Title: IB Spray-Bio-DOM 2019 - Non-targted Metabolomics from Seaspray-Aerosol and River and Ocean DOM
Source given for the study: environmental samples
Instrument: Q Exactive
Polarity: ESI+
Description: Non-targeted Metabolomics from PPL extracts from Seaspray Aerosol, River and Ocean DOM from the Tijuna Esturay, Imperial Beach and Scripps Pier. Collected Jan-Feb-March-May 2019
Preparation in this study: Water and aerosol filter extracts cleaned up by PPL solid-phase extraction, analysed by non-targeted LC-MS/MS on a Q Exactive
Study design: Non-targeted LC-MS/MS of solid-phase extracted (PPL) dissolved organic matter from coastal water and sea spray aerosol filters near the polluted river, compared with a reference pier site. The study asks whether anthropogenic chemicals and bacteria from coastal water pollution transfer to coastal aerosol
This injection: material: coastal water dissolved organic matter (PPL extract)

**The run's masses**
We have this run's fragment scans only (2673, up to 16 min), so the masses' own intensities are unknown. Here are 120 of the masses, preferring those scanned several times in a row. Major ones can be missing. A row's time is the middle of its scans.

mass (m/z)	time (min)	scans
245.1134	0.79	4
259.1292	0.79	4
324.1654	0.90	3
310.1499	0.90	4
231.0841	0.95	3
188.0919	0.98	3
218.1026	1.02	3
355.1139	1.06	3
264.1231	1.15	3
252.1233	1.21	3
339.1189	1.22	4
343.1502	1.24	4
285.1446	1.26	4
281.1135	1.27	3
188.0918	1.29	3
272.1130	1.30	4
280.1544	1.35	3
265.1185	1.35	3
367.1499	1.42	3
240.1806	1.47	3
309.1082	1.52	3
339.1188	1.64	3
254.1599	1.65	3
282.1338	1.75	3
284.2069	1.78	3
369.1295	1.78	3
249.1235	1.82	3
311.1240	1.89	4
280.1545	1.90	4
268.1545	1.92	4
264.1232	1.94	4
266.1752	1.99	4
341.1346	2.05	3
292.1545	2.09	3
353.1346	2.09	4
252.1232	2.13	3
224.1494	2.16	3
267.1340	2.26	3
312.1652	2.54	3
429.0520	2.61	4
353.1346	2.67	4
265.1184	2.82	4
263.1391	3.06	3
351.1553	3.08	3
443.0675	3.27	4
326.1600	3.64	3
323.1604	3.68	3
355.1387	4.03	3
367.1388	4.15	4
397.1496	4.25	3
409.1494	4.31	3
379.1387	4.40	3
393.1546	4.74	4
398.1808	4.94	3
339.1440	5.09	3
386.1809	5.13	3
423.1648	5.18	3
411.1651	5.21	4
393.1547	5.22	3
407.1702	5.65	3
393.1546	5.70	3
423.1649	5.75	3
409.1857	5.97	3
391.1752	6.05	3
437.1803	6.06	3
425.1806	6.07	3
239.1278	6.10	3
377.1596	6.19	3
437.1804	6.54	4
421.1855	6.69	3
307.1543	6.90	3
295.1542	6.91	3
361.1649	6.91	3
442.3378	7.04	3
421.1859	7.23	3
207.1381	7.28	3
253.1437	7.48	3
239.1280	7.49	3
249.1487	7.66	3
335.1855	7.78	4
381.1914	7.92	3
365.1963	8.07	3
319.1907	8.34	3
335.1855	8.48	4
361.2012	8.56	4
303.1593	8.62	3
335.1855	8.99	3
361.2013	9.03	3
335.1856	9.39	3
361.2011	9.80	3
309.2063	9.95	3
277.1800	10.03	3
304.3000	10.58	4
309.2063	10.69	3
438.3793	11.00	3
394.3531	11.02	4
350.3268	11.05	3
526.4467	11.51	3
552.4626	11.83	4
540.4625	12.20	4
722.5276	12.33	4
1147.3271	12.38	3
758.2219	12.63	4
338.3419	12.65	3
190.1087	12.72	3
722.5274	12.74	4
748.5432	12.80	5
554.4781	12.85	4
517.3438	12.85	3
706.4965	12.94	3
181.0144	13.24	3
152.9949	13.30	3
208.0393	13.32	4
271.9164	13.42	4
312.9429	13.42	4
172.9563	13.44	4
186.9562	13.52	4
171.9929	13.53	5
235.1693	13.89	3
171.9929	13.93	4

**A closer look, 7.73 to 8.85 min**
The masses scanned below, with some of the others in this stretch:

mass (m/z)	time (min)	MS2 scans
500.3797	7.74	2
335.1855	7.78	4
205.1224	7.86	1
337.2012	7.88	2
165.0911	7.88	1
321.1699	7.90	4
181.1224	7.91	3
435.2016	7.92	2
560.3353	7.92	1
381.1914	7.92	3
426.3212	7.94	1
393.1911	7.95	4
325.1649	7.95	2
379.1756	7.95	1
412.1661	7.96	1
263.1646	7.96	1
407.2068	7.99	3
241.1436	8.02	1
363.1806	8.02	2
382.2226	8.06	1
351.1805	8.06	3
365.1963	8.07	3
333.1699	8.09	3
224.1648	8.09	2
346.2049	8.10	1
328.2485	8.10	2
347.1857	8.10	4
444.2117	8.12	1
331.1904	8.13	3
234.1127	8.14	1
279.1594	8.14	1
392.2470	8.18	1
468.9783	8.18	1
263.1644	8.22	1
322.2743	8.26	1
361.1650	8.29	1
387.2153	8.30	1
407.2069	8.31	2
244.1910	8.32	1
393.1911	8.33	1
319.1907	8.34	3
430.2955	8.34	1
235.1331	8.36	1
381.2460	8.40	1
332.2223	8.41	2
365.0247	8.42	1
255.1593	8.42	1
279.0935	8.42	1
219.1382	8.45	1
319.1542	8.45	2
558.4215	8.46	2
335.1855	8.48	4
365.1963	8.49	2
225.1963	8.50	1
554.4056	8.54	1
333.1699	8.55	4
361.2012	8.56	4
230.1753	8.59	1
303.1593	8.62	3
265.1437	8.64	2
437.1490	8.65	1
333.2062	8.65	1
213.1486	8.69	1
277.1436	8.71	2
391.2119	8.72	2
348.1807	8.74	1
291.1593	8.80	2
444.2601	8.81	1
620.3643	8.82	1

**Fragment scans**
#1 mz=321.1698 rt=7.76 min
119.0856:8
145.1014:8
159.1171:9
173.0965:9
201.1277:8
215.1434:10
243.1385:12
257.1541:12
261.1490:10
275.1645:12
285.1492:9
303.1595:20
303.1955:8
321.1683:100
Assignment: Composition C18H25O5+; not identified further. Estimated probability 1.00.
Fragment ions:
- m/z 321.1683 C18H25O5+ precursor
- m/z 303.1595 C18H23O4+ loss of H2O
- m/z 285.1492 C18H21O3+ loss of 2 H2O
- m/z 275.1645 C17H23O3+ loss of CH2O2
- m/z 261.1490 C16H21O3+ loss of C2H4O2
- m/z 257.1541 C17H21O2+ loss of CH2O2 + H2O
- m/z 243.1385 C16H19O2+ loss of C2H6O3
- m/z 215.1434 C15H19O+ loss of C3H6O4
- m/z 201.1277 C14H17O+ loss of C4H8O4
- m/z 173.0965 C12H13O+ loss of C6H12O4
- m/z 159.1171 C12H15+ loss of C6H10O5
- m/z 145.1014 C11H13+ loss of C7H12O5
- m/z 119.0856 C9H11+

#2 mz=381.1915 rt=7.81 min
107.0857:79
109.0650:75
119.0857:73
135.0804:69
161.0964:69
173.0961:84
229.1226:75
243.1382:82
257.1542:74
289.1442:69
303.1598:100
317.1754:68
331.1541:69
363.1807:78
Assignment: Composition C20H29O7+; not identified further. Estimated probability 1.00.
Fragment ions:
- m/z 363.1807 C20H27O6+ loss of H2O
- m/z 331.1541 C19H23O5+
- m/z 317.1754 C19H25O4+ loss of CH2O2 + H2O
- m/z 303.1598 C18H23O4+ loss of C2H6O3
- m/z 289.1442 C17H21O4+ loss of C3H8O3
- m/z 257.1542 C17H21O2+ loss of C3H8O5
- m/z 243.1382 C16H19O2+ loss of C4H10O5
- m/z 229.1226 C15H17O2+ loss of C5H12O5
- m/z 173.0961 C12H13O+
- m/z 161.0964 C11H13O+
- m/z 135.0804 C9H11O+
- m/z 119.0857 C9H11+
- m/z 109.0650 C7H9O+
- m/z 107.0857 C8H11+

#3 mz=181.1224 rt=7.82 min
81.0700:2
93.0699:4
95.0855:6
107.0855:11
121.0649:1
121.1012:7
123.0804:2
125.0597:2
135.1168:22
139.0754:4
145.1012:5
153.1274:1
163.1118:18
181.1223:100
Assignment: Putatively Dihydroactinidiolide (C11H16O2, [M+H]+): C12(C)CCCC(C)(C)C1=CC(=O)O2 Isomers are not excluded. Class: Organoheterocyclic compounds / Benzofurans.
Fragment ions:
- m/z 181.1223 C11H17O2+ precursor
- m/z 163.1118 C11H15O+ loss of H2O
- m/z 153.1274 C10H17O+ loss of CO
- m/z 145.1012 C11H13+ loss of 2 H2O
- m/z 139.0754 C8H11O2+ loss of C3H6
- m/z 135.1168 C10H15+ loss of CH2O2
- m/z 125.0597 C7H9O2+ loss of C4H8
- m/z 123.0804 C8H11O+ loss of C3H6O
- m/z 121.1012 C9H13+ loss of C2H4O2
- m/z 121.0649 C8H9O+ loss of C3H8O
- m/z 107.0855 C8H11+ loss of C3H6O2
- m/z 95.0855 C7H11+ loss of C4H6O2
- m/z 93.0699 C7H9+ loss of C4H8O2
- m/z 81.0700 C6H9+ loss of C5H8O2

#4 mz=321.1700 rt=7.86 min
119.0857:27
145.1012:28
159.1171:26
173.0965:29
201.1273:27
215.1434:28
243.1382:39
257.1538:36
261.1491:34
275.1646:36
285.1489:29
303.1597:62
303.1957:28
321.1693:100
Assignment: Composition C18H25O5+; not identified further. Estimated probability 1.00.
Fragment ions:
- m/z 321.1693 C18H25O5+ precursor
- m/z 303.1597 C18H23O4+ loss of H2O
- m/z 285.1489 C18H21O3+ loss of 2 H2O
- m/z 275.1646 C17H23O3+ loss of CH2O2
- m/z 261.1491 C16H21O3+ loss of C2H4O2
- m/z 257.1538 C17H21O2+ loss of CH2O2 + H2O
- m/z 243.1382 C16H19O2+ loss of C2H6O3
- m/z 215.1434 C15H19O+ loss of C3H6O4
- m/z 201.1273 C14H17O+ loss of C4H8O4
- m/z 173.0965 C12H13O+ loss of C6H12O4
- m/z 159.1171 C12H15+ loss of C6H10O5
- m/z 145.1012 C11H13+ loss of C7H12O5
- m/z 119.0857 C9H11+

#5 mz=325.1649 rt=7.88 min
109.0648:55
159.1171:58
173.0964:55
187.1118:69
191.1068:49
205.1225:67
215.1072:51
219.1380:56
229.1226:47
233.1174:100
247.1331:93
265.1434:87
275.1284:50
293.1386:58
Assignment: Likely formula C17H24O6 ([M+H]+, ion C17H25O6+). Estimated probability 0.83.
Fragment ions:
- m/z 293.1386 C16H21O5+ loss of CH4O
- m/z 275.1284 C16H19O4+
- m/z 265.1434 C15H21O4+ loss of C2H4O2
- m/z 247.1331 C15H19O3+ loss of C2H6O3
- m/z 233.1174 C14H17O3+ loss of C3H8O3
- m/z 229.1226 C15H17O2+
- m/z 219.1380 C14H19O2+ loss of C3H6O4
- m/z 215.1072 C14H15O2+
- m/z 205.1225 C13H17O2+ loss of C4H8O4
- m/z 191.1068 C12H15O2+ loss of C5H10O4
- m/z 187.1118 C13H15O+ loss of C4H10O5
- m/z 173.0964 C12H13O+ loss of C5H12O5
- m/z 159.1171 C12H15+ loss of C5H10O6
- m/z 109.0648 C7H9O+

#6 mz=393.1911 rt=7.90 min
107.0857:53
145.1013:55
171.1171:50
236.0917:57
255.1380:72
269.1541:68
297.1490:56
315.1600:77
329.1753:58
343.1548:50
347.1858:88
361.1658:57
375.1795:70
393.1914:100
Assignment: Likely formula C21H28O7 ([M+H]+, ion C21H29O7+). Estimated probability 0.76.
Fragment ions:
- m/z 393.1914 C21H29O7+ precursor
- m/z 375.1795 C21H27O6+ loss of H2O
- m/z 361.1658 C20H25O6+ loss of CH4O
- m/z 347.1858 C20H27O5+ loss of CH2O2
- m/z 343.1548 C20H23O5+
- m/z 329.1753 C20H25O4+ loss of CH2O2 + H2O
- m/z 315.1600 C19H23O4+ loss of C2H6O3
- m/z 297.1490 C19H21O3+
- m/z 269.1541 C18H21O2+ loss of C3H8O5
- m/z 255.1380 C17H19O2+ loss of C4H10O5
- m/z 171.1171 C13H15+
- m/z 145.1013 C11H13+
- m/z 107.0857 C8H11+

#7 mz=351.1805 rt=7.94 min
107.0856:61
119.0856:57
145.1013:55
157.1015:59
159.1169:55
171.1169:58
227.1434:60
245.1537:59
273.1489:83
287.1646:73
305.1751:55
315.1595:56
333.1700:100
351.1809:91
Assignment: Likely formula C19H26O6 ([M+H]+, ion C19H27O6+). Estimated probability 0.87.
Fragment ions:
- m/z 351.1809 C19H27O6+ precursor
- m/z 333.1700 C19H25O5+ loss of H2O
- m/z 315.1595 C19H23O4+ loss of 2 H2O
- m/z 305.1751 C18H25O4+ loss of CH2O2
- m/z 287.1646 C18H23O3+ loss of CH2O2 + H2O
- m/z 273.1489 C17H21O3+ loss of C2H6O3
- m/z 245.1537 C16H21O2+ loss of C3H6O4
- m/z 227.1434 C16H19O+ loss of C3H8O5
- m/z 171.1169 C13H15+ loss of C6H12O6
- m/z 159.1169 C12H15+ loss of C7H12O6
- m/z 157.1015 C12H13+ loss of C7H14O6
- m/z 145.1013 C11H13+
- m/z 119.0856 C9H11+
- m/z 107.0856 C8H11+

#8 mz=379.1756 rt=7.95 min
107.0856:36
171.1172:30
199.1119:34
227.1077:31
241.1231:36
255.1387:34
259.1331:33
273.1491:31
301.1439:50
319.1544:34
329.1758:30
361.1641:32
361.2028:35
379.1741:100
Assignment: Likely formula C20H26O7 ([M+H]+, ion C20H27O7+). Estimated probability 0.87.
Fragment ions:
- m/z 379.1741 C20H27O7+ precursor
- m/z 361.1641 C20H25O6+ loss of H2O
- m/z 319.1544 C18H23O5+ loss of C2H4O2
- m/z 301.1439 C18H21O4+ loss of C2H6O3
- m/z 273.1491 C17H21O3+ loss of C3H6O4
- m/z 259.1331 C16H19O3+ loss of C4H8O4
- m/z 255.1387 C17H19O2+ loss of C3H8O5
- m/z 241.1231 C16H17O2+ loss of C4H10O5
- m/z 227.1077 C15H15O2+ loss of C5H12O5
- m/z 199.1119 C14H15O+ loss of C6H12O6
- m/z 171.1172 C13H15+
- m/z 107.0856 C8H11+

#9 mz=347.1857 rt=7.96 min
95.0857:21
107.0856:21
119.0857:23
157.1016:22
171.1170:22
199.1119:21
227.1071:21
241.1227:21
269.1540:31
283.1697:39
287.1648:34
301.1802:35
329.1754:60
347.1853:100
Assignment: Composition C20H27O5+; not identified further. Estimated probability 1.00.
Fragment ions:
- m/z 347.1853 C20H27O5+ precursor
- m/z 329.1754 C20H25O4+ loss of H2O
- m/z 301.1802 C19H25O3+ loss of CH2O2
- m/z 287.1648 C18H23O3+ loss of C2H4O2
- m/z 283.1697 C19H23O2+ loss of CH2O2 + H2O
- m/z 269.1540 C18H21O2+ loss of C2H6O3
- m/z 241.1227 C16H17O2+ loss of C4H10O3
- m/z 227.1071 C15H15O2+ loss of C5H12O3
- m/z 199.1119 C14H15O+ loss of C6H12O4
- m/z 171.1170 C13H15+ loss of C7H12O5
- m/z 157.1016 C12H13+ loss of C8H14O5
- m/z 119.0857 C9H11+
- m/z 107.0856 C8H11+
- m/z 95.0857 C7H11+

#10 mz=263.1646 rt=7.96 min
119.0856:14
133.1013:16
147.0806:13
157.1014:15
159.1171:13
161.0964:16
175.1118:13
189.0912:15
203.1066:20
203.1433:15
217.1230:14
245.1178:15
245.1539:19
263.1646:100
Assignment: Composition C16H23O3+; not identified further. Estimated probability 1.00.
Fragment ions:
- m/z 263.1646 C16H23O3+ precursor
- m/z 245.1539 C16H21O2+ loss of H2O
- m/z 217.1230 C14H17O2+ loss of C2H6O
- m/z 203.1433 C14H19O+ loss of C2H4O2
- m/z 203.1066 C13H15O2+ loss of C3H8O
- m/z 189.0912 C12H13O2+ loss of C4H10O
- m/z 175.1118 C12H15O+ loss of C4H8O2
- m/z 161.0964 C11H13O+ loss of C5H10O2
- m/z 159.1171 C12H15+ loss of C4H8O3
- m/z 157.1014 C12H13+ loss of C4H10O3
- m/z 147.0806 C10H11O+ loss of C6H12O2
- m/z 133.1013 C10H13+ loss of C6H10O3
- m/z 119.0856 C9H11+ loss of C7H12O3

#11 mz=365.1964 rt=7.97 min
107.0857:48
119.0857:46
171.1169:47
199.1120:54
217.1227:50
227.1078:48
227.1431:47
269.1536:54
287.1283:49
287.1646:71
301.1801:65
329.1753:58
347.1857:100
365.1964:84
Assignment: Likely formula C20H28O6 ([M+H]+, ion C20H29O6+). Estimated probability 0.93.
Fragment ions:
- m/z 365.1964 C20H29O6+ precursor
- m/z 347.1857 C20H27O5+ loss of H2O
- m/z 329.1753 C20H25O4+ loss of 2 H2O
- m/z 301.1801 C19H25O3+ loss of CH2O2 + H2O
- m/z 287.1646 C18H23O3+ loss of C2H6O3
- m/z 287.1283 C17H19O4+
- m/z 269.1536 C18H21O2+
- m/z 227.1431 C16H19O+ loss of C4H10O5
- m/z 217.1227 C14H17O2+ loss of C6H12O4
- m/z 199.1120 C14H15O+ loss of C6H14O5
- m/z 171.1169 C13H15+ loss of C7H14O6
- m/z 119.0857 C9H11+
- m/z 107.0857 C8H11+

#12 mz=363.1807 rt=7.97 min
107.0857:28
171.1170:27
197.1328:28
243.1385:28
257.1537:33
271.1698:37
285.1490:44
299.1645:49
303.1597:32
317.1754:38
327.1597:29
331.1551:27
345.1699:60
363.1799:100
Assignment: Composition C20H27O6+; not identified further. Estimated probability 1.00.
Fragment ions:
- m/z 363.1799 C20H27O6+ precursor
- m/z 345.1699 C20H25O5+ loss of H2O
- m/z 331.1551 C19H23O5+ loss of CH4O
- m/z 327.1597 C20H23O4+ loss of 2 H2O
- m/z 317.1754 C19H25O4+ loss of CH2O2
- m/z 303.1597 C18H23O4+ loss of C2H4O2
- m/z 299.1645 C19H23O3+ loss of CH2O2 + H2O
- m/z 285.1490 C18H21O3+ loss of C2H6O3
- m/z 271.1698 C18H23O2+ loss of C2H4O4
- m/z 257.1537 C17H21O2+ loss of C3H6O4
- m/z 243.1385 C16H19O2+ loss of C4H8O4
- m/z 197.1328 C15H17+ loss of C5H10O6
- m/z 171.1170 C13H15+ loss of C7H12O6
- m/z 107.0857 C8H11+

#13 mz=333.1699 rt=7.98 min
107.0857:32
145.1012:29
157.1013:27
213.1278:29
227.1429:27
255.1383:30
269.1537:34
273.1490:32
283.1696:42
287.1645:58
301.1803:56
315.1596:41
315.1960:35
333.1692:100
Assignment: Composition C19H25O5+; not identified further. Estimated probability 1.00.
Fragment ions:
- m/z 333.1692 C19H25O5+ precursor
- m/z 315.1596 C19H23O4+ loss of H2O
- m/z 287.1645 C18H23O3+ loss of CH2O2
- m/z 273.1490 C17H21O3+ loss of C2H4O2
- m/z 269.1537 C18H21O2+ loss of CH2O2 + H2O
- m/z 255.1383 C17H19O2+ loss of C2H6O3
- m/z 227.1429 C16H19O+ loss of C3H6O4
- m/z 213.1278 C15H17O+ loss of C4H8O4
- m/z 157.1013 C12H13+ loss of C7H12O5
- m/z 145.1012 C11H13+ loss of C8H12O5
- m/z 107.0857 C8H11+

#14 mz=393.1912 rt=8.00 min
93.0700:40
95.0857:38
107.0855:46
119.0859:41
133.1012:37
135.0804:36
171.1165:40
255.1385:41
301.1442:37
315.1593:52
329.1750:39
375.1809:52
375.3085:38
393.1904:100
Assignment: Likely formula C21H28O7 ([M+H]+, ion C21H29O7+). Estimated probability 0.76.
Fragment ions:
- m/z 393.1904 C21H29O7+ precursor
- m/z 375.1809 C21H27O6+ loss of H2O
- m/z 329.1750 C20H25O4+ loss of CH2O2 + H2O
- m/z 315.1593 C19H23O4+ loss of C2H6O3
- m/z 301.1442 C18H21O4+ loss of C3H8O3
- m/z 255.1385 C17H19O2+ loss of C4H10O5
- m/z 171.1165 C13H15+
- m/z 135.0804 C9H11O+
- m/z 133.1012 C10H13+
- m/z 119.0859 C9H11+
- m/z 107.0855 C8H11+
- m/z 95.0857 C7H11+
- m/z 93.0700 C7H9+

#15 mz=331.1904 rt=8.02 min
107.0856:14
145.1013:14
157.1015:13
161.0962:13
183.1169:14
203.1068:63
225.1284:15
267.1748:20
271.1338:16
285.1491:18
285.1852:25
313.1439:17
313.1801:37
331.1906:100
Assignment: Composition C20H27O4+; not identified further. Estimated probability 0.99.
Fragment ions:
- m/z 331.1906 C20H27O4+ precursor
- m/z 313.1801 C20H25O3+ loss of H2O
- m/z 285.1852 C19H25O2+ loss of CH2O2
- m/z 285.1491 C18H21O3+ loss of C2H6O
- m/z 271.1338 C17H19O3+ loss of C3H8O
- m/z 267.1748 C19H23O+ loss of CH2O2 + H2O
- m/z 225.1284 C16H17O+ loss of C4H10O3
- m/z 203.1068 C13H15O2+ loss of C7H12O2
- m/z 183.1169 C14H15+ loss of C6H12O4
- m/z 161.0962 C11H13O+ loss of C9H14O3
- m/z 157.1015 C12H13+ loss of C8H14O4
- m/z 145.1013 C11H13+ loss of C9H14O4
- m/z 107.0856 C8H11+

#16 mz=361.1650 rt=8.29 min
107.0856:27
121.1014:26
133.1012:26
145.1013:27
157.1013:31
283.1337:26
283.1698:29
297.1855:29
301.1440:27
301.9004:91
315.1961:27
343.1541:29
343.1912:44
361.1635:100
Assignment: Composition C20H25O6+; not identified further. Estimated probability 0.98.
Fragment ions:
- m/z 361.1635 C20H25O6+ precursor
- m/z 343.1541 C20H23O5+ loss of H2O
- m/z 301.1440 C18H21O4+ loss of C2H4O2
- m/z 283.1698 C19H23O2+ loss of CH2O4
- m/z 283.1337 C18H19O3+ loss of C2H6O3
- m/z 157.1013 C12H13+
- m/z 145.1013 C11H13+
- m/z 133.1012 C10H13+
- m/z 121.1014 C9H13+
- m/z 107.0856 C8H11+

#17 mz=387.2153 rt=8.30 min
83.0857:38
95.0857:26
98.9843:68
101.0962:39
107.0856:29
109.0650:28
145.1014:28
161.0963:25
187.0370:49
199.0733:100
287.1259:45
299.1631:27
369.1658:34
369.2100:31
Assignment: Likely formula C16H35O8P ([M+H]+, ion C16H36O8P+). Estimated probability 0.83. Likely class: Organic phosphoric acids and derivatives.
Fragment ions:
- m/z 299.1631 C12H28O6P+ loss of C4H8O2
- m/z 287.1259 C10H24O7P+ loss of C6H12O
- m/z 199.0733 C6H16O5P+ loss of C10H20O3
- m/z 187.0370 C4H12O6P+
- m/z 161.0963 C11H13O+
- m/z 145.1014 C11H13+
- m/z 109.0650 C7H9O+
- m/z 107.0856 C8H11+
- m/z 101.0962 C6H13O+
- m/z 98.9843 H4O4P+
- m/z 95.0857 C7H11+
- m/z 83.0857 C6H11+
Candidates for C16H35O8P [M+H]+, with the chance of each:
- CCCCOCCOP(=O)(OCCOCCO)OCCOCCCC (in silico) 15%
- something else 85%

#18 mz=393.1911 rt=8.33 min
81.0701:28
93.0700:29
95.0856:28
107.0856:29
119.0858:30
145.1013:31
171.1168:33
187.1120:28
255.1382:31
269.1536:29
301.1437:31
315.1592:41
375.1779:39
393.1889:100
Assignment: Likely formula C21H28O7 ([M+H]+, ion C21H29O7+). Estimated probability 0.71.
Fragment ions:
- m/z 393.1889 C21H29O7+ precursor
- m/z 315.1592 C19H23O4+ loss of C2H6O3
- m/z 301.1437 C18H21O4+ loss of C3H8O3
- m/z 269.1536 C18H21O2+ loss of C3H8O5
- m/z 255.1382 C17H19O2+ loss of C4H10O5
- m/z 187.1120 C13H15O+
- m/z 171.1168 C13H15+
- m/z 145.1013 C11H13+
- m/z 119.0858 C9H11+
- m/z 107.0856 C8H11+
- m/z 95.0856 C7H11+
- m/z 93.0700 C7H9+
- m/z 81.0701 C6H9+

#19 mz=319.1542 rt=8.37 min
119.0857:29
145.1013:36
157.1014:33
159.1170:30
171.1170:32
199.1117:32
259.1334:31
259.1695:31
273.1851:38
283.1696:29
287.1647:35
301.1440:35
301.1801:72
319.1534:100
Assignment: Composition C18H23O5+; not identified further. Estimated probability 0.98.
Fragment ions:
- m/z 319.1534 C18H23O5+ precursor
- m/z 301.1440 C18H21O4+ loss of H2O
- m/z 259.1334 C16H19O3+ loss of C2H4O2
- m/z 199.1117 C14H15O+ loss of C4H8O4
- m/z 171.1170 C13H15+ loss of C5H8O5
- m/z 159.1170 C12H15+ loss of C6H8O5
- m/z 157.1014 C12H13+ loss of C6H10O5
- m/z 145.1013 C11H13+ loss of C7H10O5
- m/z 119.0857 C9H11+

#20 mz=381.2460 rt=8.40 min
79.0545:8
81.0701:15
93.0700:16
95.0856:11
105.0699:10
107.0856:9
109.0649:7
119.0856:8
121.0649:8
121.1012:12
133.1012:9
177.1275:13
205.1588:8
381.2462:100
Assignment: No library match. Candidate ion formulas, none certain: C22H37O3S+ 0.55. Assuming C22H37O3S+: fragments: 205.1588 C14H21O+, 177.1275 C12H17O+, 133.1012 C10H13+, 121.1012 C9H13+, 121.0649 C8H9O+, 119.0856 C9H11+, 109.0649 C7H9O+, 107.0856 C8H11+, 105.0699 C8H9+, 95.0856 C7H11+, 93.0700 C7H9+, 81.0701 C6H9+, 79.0545 C6H7+.

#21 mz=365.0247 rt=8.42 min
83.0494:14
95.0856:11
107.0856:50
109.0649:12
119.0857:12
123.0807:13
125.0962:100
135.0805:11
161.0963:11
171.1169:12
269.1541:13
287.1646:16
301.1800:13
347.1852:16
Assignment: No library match. Formula: undetermined. Low-mass fragments fit 135.0805 C9H11O+, 125.0962 C8H13O+, 123.0807 C8H11O+, 119.0857 C9H11+, 109.0649 C7H9O+, 107.0856 C8H11+, 95.0856 C7H11+, 83.0494 C5H7O+.

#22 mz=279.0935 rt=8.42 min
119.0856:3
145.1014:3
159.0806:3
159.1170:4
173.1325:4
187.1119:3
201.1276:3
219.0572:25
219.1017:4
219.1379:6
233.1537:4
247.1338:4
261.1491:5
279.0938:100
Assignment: Composition C18H16OP+; not identified further.

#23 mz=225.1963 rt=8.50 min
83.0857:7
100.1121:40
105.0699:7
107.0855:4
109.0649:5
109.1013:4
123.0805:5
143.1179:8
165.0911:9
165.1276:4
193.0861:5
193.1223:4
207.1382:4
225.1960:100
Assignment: [M+H]+ of C13H24N2O, probably Dicyclohexylurea, O=C(NC1CCCCC1)NC1CCCCC1. Estimated probability 0.70.
Fragment ions:
- m/z 225.1960 C13H25N2O+ precursor
- m/z 165.1276 C11H17O+ loss of C2H8N2
- m/z 143.1179 C7H15N2O+ loss of C6H10
- m/z 123.0805 C8H11O+ loss of C5H14N2
- m/z 109.1013 C8H13+ loss of C5H12N2O
- m/z 109.0649 C7H9O+ loss of C6H16N2
- m/z 107.0855 C8H11+ loss of C5H14N2O
- m/z 105.0699 C8H9+
- m/z 100.1121 C6H14N+ loss of C7H11NO
- m/z 83.0857 C6H11+ loss of C7H14N2O
Candidates for C13H24N2O [M+H]+, with the chance of each:
- Dicyclohexylurea, O=C(NC1CCCCC1)NC1CCCCC1 70%
- something else 30%

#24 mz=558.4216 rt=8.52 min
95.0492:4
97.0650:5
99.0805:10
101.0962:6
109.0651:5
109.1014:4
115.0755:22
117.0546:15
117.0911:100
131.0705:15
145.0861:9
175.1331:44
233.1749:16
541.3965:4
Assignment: [M+NH4]+ of C27H56O10; best candidate, uncertain: PPG (9), CC(O)COC(C)COC(C)COC(C)COC(C)COC(C)COC(C)COC(C)COC(C)CO. Estimated probability 0.64. Likely class: Organooxygen compounds.
Fragment ions:
- m/z 541.3965 C27H57O10+ loss of NH3
- m/z 233.1749 C12H25O4+
- m/z 175.1331 C9H19O3+
- m/z 145.0861 C7H13O3+
- m/z 131.0705 C6H11O3+
- m/z 117.0911 C6H13O2+
- m/z 117.0546 C5H9O3+
- m/z 115.0755 C6H11O2+
- m/z 109.1014 C8H13+
- m/z 109.0651 C7H9O+
- m/z 101.0962 C6H13O+
- m/z 99.0805 C6H11O+
- m/z 97.0650 C6H9O+
- m/z 95.0492 C6H7O+
Candidates for C27H56O10 [M+NH4]+, with the chance of each:
- PPG (9), CC(O)COC(C)COC(C)COC(C)COC(C)COC(C)COC(C)COC(C)COC(C)CO 64%
- something else 36%

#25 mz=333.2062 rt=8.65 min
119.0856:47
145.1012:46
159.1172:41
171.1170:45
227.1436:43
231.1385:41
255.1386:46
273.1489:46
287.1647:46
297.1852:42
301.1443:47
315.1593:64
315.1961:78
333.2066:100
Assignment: Likely formula C20H28O4 ([M+H]+, ion C20H29O4+). Estimated probability 0.70.
Fragment ions:
- m/z 333.2066 C20H29O4+ precursor
- m/z 315.1961 C20H27O3+ loss of H2O
- m/z 297.1852 C20H25O2+ loss of 2 H2O
- m/z 287.1647 C18H23O3+ loss of C2H6O
- m/z 273.1489 C17H21O3+ loss of C3H8O
- m/z 255.1386 C17H19O2+
- m/z 231.1385 C15H19O2+ loss of C5H10O2
- m/z 227.1436 C16H19O+ loss of C4H10O3
- m/z 171.1170 C13H15+ loss of C7H14O4
- m/z 159.1172 C12H15+ loss of C8H14O4
- m/z 145.1012 C11H13+ loss of C9H16O4
- m/z 119.0856 C9H11+

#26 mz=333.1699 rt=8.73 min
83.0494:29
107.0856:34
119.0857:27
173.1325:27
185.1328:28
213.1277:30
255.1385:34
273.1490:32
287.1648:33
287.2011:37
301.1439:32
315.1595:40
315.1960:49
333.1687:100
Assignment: Composition C19H25O5+; not identified further. This scan alone may not settle the call. Estimated probability 0.97.
Fragment ions:
- m/z 333.1687 C19H25O5+ precursor
- m/z 315.1595 C19H23O4+ loss of H2O
- m/z 301.1439 C18H21O4+ loss of CH4O
- m/z 287.1648 C18H23O3+ loss of CH2O2
- m/z 273.1490 C17H21O3+ loss of C2H4O2
- m/z 255.1385 C17H19O2+ loss of C2H6O3
- m/z 213.1277 C15H17O+ loss of C4H8O4
- m/z 185.1328 C14H17+ loss of C5H8O5
- m/z 173.1325 C13H17+ loss of C6H8O5
- m/z 119.0857 C9H11+
- m/z 107.0856 C8H11+
- m/z 83.0494 C5H7O+

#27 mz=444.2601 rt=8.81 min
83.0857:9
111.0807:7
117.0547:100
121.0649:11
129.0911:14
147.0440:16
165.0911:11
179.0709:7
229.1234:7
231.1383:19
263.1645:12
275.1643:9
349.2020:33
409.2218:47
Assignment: Likely formula C22H34O8 ([M+NH4]+, ion C22H38NO8+). Estimated probability 0.86.
Fragment ions:
- m/z 409.2218 C22H33O7+ loss of H2O + NH3
- m/z 349.2020 C20H29O5+
- m/z 263.1645 C16H23O3+ loss of C6H15NO5
- m/z 231.1383 C15H19O2+
- m/z 229.1234 C15H17O2+
- m/z 179.0709 C10H11O3+
- m/z 165.0911 C10H13O2+
- m/z 147.0440 C9H7O2+
- m/z 129.0911 C7H13O2+
- m/z 121.0649 C8H9O+
- m/z 117.0547 C5H9O3+
- m/z 111.0807 C7H11O+
- m/z 83.0857 C6H11+

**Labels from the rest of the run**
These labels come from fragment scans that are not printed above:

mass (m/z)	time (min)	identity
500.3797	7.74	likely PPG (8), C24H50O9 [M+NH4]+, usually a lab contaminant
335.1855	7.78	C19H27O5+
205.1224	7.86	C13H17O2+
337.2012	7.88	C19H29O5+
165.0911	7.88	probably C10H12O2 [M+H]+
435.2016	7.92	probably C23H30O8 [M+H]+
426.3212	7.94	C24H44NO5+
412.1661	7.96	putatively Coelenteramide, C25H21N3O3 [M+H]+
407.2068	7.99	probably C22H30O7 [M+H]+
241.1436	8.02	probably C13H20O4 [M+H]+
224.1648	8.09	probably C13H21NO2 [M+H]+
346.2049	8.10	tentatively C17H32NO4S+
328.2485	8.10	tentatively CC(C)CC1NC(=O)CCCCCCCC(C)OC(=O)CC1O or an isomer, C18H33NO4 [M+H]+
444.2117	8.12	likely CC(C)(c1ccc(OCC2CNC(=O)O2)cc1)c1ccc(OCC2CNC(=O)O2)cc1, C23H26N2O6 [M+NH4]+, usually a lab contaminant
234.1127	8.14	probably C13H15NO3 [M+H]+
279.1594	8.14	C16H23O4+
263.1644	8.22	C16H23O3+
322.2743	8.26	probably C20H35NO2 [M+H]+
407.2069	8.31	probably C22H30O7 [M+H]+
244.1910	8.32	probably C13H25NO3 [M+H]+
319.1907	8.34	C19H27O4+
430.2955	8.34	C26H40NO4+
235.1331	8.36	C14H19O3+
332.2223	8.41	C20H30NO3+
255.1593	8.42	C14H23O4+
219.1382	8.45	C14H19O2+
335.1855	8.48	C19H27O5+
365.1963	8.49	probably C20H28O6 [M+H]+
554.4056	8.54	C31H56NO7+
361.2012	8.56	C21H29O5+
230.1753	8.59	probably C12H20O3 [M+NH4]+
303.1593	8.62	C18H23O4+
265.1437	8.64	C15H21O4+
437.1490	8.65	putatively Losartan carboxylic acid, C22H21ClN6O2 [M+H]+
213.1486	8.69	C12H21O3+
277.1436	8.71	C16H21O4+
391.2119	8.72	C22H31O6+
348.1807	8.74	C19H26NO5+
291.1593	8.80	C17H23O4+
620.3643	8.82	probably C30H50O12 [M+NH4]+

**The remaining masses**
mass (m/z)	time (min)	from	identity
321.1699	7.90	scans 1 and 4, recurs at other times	C18H25O5+ (perhaps background, or a peak's tail)
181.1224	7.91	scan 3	putatively Dihydroactinidiolide, C11H16O2 [M+H]+
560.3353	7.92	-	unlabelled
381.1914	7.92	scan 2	C20H29O7+
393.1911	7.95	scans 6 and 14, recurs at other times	probably C21H28O7 [M+H]+ (perhaps background, or a peak's tail)
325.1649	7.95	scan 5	probably C17H24O6 [M+H]+
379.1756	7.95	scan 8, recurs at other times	probably C20H26O7 [M+H]+ (perhaps background, or a peak's tail)
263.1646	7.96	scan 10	C16H23O3+
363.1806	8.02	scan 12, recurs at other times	C20H27O6+ (perhaps background, or a peak's tail)
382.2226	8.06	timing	probably [M+NH4]+ of the molecule that gives 365.1963 (C20H28O6)
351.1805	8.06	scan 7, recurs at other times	probably C19H26O6 [M+H]+ (perhaps background, or a peak's tail)
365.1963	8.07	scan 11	probably C20H28O6 [M+H]+
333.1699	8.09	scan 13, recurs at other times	C19H25O5+ (perhaps background, or a peak's tail)
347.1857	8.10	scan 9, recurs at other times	C20H27O5+ (perhaps background, or a peak's tail)
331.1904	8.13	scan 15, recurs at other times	C20H27O4+ (perhaps background, or a peak's tail)
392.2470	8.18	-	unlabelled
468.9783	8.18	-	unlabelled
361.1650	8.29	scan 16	C20H25O6+
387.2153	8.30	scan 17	probably C16H35O8P [M+H]+
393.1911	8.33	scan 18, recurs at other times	probably C21H28O7 [M+H]+ (perhaps background, or a peak's tail)
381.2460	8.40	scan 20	unlabelled
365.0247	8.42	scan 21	unlabelled
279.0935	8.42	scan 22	probably C18H16OP+
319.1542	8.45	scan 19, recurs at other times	C18H23O5+ (perhaps background, or a peak's tail)
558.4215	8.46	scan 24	tentatively PPG (9), C27H56O10 [M+NH4]+, usually a lab contaminant
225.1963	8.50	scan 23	likely Dicyclohexylurea, C13H24N2O [M+H]+, usually a lab contaminant
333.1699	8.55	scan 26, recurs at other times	probably C19H25O5+ (perhaps background, or a peak's tail)
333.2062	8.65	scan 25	probably C20H28O4 [M+H]+
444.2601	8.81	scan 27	probably C22H34O8 [M+NH4]+

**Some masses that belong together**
- At 8.07 min, 2 masses probably come from one molecule, C20H28O6: 365.1963 [M+H]+ and 382.2226 [M+NH4]+.